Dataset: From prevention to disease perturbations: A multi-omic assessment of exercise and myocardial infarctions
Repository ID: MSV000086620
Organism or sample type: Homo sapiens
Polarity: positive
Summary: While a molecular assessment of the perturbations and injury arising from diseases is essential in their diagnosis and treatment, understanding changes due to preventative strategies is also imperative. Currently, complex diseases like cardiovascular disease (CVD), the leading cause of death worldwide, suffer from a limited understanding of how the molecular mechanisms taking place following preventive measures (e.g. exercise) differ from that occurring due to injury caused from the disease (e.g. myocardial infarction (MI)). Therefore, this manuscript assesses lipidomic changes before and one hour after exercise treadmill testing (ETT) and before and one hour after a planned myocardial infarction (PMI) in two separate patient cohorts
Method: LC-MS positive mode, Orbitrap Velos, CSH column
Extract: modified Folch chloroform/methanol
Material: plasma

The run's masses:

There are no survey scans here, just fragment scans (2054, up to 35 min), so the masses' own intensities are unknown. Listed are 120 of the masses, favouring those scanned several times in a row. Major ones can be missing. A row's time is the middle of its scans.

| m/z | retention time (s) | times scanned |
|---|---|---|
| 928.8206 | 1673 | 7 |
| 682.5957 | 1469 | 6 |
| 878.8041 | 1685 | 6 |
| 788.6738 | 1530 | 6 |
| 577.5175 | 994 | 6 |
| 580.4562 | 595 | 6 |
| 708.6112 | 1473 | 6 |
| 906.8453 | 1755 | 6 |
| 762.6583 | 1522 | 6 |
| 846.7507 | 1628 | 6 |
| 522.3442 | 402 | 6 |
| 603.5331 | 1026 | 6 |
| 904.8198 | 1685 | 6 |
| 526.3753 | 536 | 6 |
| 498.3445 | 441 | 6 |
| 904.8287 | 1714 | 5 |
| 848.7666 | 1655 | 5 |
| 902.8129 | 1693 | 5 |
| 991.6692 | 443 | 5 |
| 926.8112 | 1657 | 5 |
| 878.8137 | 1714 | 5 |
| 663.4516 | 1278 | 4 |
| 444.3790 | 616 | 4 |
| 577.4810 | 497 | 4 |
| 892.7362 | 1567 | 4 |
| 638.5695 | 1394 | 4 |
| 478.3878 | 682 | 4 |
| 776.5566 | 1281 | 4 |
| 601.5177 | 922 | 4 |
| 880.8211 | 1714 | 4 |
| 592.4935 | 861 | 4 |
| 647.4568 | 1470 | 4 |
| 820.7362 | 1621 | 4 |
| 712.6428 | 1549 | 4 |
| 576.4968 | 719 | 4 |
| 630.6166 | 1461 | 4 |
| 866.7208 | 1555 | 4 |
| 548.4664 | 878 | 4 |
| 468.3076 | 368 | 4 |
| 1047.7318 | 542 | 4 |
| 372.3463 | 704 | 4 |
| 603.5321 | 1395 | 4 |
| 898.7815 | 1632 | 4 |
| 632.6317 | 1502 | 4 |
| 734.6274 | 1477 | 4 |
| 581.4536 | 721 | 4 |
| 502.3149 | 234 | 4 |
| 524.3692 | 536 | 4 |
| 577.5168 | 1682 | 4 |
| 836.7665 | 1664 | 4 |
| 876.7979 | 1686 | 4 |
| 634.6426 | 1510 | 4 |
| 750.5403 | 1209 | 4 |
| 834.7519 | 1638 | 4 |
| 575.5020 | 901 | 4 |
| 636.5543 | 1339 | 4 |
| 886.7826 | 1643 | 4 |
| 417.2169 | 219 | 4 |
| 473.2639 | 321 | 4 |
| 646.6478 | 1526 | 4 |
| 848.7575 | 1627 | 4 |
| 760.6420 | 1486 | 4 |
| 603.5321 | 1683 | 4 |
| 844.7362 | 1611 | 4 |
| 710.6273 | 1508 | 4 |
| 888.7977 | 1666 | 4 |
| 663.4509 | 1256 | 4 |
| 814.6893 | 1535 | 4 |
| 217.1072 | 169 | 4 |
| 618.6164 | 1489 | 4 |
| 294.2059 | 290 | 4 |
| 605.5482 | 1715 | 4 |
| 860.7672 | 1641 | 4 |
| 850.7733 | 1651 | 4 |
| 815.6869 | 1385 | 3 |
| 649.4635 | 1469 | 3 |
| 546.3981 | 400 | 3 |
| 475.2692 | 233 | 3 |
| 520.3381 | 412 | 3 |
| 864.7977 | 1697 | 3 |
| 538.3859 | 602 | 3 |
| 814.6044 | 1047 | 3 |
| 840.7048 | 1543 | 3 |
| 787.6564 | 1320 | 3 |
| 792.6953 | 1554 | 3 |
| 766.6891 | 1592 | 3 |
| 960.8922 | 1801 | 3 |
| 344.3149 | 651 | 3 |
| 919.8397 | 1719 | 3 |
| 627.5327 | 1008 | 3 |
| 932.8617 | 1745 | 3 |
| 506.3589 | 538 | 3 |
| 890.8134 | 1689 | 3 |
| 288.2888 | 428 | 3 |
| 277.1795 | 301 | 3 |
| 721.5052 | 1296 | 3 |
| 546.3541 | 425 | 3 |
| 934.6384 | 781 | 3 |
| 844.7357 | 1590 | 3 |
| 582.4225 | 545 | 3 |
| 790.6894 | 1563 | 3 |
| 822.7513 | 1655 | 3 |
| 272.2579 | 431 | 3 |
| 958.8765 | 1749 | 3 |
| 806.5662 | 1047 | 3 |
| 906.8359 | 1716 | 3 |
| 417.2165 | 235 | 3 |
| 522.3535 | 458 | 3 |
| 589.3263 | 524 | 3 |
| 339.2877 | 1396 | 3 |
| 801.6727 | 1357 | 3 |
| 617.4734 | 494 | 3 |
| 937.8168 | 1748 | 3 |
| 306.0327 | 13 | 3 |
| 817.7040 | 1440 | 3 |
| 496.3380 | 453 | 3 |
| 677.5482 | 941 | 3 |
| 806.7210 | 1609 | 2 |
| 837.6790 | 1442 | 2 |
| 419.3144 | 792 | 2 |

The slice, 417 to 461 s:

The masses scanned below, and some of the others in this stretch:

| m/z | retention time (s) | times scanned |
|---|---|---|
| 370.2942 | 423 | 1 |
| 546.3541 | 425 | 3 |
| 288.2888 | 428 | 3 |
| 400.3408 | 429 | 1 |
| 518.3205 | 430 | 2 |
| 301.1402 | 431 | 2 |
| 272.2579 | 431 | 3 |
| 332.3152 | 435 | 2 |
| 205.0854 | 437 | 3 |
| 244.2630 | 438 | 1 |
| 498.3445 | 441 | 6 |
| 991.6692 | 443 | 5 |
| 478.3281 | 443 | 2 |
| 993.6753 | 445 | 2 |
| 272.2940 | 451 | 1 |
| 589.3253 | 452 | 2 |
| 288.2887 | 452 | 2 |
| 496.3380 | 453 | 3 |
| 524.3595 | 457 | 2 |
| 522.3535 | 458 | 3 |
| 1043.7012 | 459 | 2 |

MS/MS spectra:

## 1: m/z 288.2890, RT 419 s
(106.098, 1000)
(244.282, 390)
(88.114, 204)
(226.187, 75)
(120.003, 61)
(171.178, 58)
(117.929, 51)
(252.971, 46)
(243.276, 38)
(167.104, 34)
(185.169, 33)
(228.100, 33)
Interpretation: Ion formula probably C17H38NO2+.

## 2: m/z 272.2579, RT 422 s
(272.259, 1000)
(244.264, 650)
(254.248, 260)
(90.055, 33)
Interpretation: Ion C16H34NO2+, likely [M+H]+ of C16H33NO2; structure open. Estimated probability 0.84.
Peak formulas, by exact mass:
  272.259 = C16H34NO2+ precursor
  254.248 = C16H32NO+ loss of H2O
  244.264 = C15H34NO+ loss of CO
  90.055 = C3H8NO2+

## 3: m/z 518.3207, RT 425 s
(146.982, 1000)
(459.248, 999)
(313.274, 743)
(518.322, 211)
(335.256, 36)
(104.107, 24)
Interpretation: A weak lead: LPC 16:0, C24H50NO7P, [M+Na]+. Estimated probability 0.64.
Peak formulas, by exact mass:
  518.322 = C24H50NNaO7P+ precursor
  459.248 = C21H41NaO7P+ loss of C3H9N
  313.274 = C19H37O3+
  146.982 = C2H5NaO4P+

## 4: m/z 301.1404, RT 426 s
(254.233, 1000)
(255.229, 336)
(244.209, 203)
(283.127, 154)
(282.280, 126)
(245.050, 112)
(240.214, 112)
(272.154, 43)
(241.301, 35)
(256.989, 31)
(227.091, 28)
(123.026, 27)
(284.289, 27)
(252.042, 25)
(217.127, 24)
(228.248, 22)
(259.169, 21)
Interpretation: Ion formula probably C16H22NaO4+. A better scan would help confirm this. Some main peaks are unassigned, so the spectrum may be mixed.

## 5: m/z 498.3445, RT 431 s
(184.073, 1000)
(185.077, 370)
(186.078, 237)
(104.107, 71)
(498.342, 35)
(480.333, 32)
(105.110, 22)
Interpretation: Ion formula probably C24H51NO7P+. What was isolated is the M+2 isotope of that ion. Estimated probability 0.75.

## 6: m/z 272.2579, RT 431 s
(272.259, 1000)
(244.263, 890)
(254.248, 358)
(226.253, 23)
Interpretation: Ion C16H34NO2+, likely [M+H]+ of C16H33NO2; structure open. Estimated probability 0.84.
Peak formulas, by exact mass:
  272.259 = C16H34NO2+ precursor
  254.248 = C16H32NO+ loss of H2O
  244.263 = C15H34NO+ loss of CO

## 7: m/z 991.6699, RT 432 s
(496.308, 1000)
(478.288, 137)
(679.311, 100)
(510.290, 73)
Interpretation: Ion formula probably C48H101N2O14P2+. A better scan would help confirm this. Estimated probability 0.75.
Peak formulas, by exact mass:
  496.308 = C27H48NO3P2+

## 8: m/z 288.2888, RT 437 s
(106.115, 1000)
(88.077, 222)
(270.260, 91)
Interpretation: Ion formula C17H38NO2+; adduct and structure open.

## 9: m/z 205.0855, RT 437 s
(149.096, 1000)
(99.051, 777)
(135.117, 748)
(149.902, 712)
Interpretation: Ion formula probably C12H13O3+.

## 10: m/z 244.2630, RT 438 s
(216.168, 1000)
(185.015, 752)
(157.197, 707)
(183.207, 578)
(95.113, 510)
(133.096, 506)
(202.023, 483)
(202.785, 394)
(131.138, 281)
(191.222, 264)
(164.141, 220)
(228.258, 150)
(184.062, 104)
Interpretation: Ion formula probably C15H34NO+. A better scan would help confirm this. Some main peaks are unassigned, so the spectrum may be mixed.

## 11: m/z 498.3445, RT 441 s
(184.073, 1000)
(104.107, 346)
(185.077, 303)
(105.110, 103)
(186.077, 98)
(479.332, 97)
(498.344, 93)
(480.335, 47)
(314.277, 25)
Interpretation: Ion formula C24H51NO7P+; adduct and structure open. Estimated probability 0.92. Likely class: Glycerophospholipids. What was isolated is the M+2 isotope of that ion.

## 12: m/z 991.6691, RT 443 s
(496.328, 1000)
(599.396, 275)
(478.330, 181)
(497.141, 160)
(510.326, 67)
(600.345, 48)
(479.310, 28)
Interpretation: Ion formula C48H101N2O14P2+; adduct and structure open. A better scan would help confirm this. Estimated probability 0.96.
Peak formulas, by exact mass:
  599.396 = C28H61N2O7P2+
  496.328 = C27H46NO7+

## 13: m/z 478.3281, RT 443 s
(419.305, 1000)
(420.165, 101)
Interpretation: Ion formula C24H49NO6P+; adduct and structure open. A better scan would help confirm this.

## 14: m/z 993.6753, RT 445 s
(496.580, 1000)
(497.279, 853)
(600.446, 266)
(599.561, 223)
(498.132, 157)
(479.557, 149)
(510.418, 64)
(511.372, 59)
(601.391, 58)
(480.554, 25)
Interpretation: Ion formula C48H101N2O14P2+; adduct and structure open. What was isolated is the M+2 isotope of that ion. Estimated probability 0.91.

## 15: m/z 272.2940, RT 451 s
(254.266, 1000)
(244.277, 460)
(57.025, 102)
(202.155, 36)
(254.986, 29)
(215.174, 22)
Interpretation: Ion formula probably C17H38NO+. A better scan would help confirm this.

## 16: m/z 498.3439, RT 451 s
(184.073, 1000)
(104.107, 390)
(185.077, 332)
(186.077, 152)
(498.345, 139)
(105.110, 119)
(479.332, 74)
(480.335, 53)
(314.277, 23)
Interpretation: Ion formula probably C24H51NO7P+. What was isolated is the M+2 isotope of that ion. Estimated probability 0.69.

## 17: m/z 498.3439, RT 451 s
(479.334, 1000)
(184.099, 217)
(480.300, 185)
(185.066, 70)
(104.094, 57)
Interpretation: Ion formula probably C24H51NO7P+. What was isolated is the M+2 isotope of that ion.

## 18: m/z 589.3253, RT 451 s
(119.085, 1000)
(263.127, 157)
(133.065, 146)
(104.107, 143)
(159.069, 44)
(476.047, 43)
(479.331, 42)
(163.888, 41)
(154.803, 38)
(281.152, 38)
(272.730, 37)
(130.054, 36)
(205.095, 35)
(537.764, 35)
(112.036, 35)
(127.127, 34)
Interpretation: By mass alone: 119.085 C9H11+, 104.107 C5H14NO+. No confident formula. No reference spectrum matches.

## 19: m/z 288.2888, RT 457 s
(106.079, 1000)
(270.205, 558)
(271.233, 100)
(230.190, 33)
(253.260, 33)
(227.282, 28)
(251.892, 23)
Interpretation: Ion formula probably C17H38NO2+.

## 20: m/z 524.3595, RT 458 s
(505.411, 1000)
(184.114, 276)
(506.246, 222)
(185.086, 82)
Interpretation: Ion formula probably C26H53NO7P+. What was isolated is the M+2 isotope of that ion.

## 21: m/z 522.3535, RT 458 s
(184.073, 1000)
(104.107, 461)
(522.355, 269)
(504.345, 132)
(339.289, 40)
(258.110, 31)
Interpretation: Lipid: LPC 18:1 (C26H52NO7P, [M+H]+).
Peak formulas, by exact mass:
  522.355 = C26H53NO7P+ precursor
  504.345 = C26H51NO6P+ loss of H2O
  339.289 = C21H39O3+
  184.073 = C5H15NO4P+
  104.107 = C5H14NO+

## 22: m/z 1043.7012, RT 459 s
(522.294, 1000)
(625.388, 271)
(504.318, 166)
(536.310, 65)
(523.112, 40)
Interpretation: Appears at about the same time as scan 21, and the two masses fit one molecule, C26H52NO7P, as [M+H]+ there and [2M+H]+ here. That would make the ion C52H105N2O14P2+.

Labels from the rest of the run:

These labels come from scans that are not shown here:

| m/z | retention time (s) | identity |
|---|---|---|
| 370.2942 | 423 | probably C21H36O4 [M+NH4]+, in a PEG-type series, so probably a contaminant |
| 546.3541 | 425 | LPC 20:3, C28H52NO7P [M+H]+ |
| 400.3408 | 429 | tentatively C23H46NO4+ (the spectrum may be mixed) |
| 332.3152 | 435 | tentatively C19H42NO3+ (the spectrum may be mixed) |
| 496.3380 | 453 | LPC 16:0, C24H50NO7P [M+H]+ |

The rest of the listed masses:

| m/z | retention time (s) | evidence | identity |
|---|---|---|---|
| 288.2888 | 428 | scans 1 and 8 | tentatively C17H38NO2+ |
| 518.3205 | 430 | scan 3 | tentatively LPC 16:0, C24H50NO7P [M+Na]+ |
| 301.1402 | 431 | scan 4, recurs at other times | tentatively C16H22NaO4+ (the spectrum may be mixed) (perhaps background, or a peak's tail) |
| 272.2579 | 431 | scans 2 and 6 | probably C16H33NO2 [M+H]+ |
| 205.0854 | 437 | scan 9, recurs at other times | tentatively C12H13O3+ (perhaps background, or a peak's tail) |
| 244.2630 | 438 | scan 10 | tentatively C15H34NO+ (the spectrum may be mixed) |
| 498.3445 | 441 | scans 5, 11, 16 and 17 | perhaps an isotope peak of C24H51NO7P+ |
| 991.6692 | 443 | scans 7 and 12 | tentatively C48H101N2O14P2+ |
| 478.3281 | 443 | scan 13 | probably C24H49NO6P+ |
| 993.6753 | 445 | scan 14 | perhaps an isotope peak of C48H101N2O14P2+ |
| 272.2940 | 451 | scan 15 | tentatively C17H38NO+ |
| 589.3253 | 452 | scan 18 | unknown |
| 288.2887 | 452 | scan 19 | tentatively C17H38NO2+ |
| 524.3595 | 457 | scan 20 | perhaps an isotope peak of C26H53NO7P+ |
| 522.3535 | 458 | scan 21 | LPC 18:1, C26H52NO7P [M+H]+ |
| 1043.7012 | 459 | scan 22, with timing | probably [2M+H]+ of the molecule that gives 522.3535 (LPC 18:1) |

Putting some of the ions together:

- At 458 s, 2 masses probably come from one molecule, LPC 18:1 (C26H52NO7P): 522.3535 [M+H]+ and 1043.7012 [2M+H]+.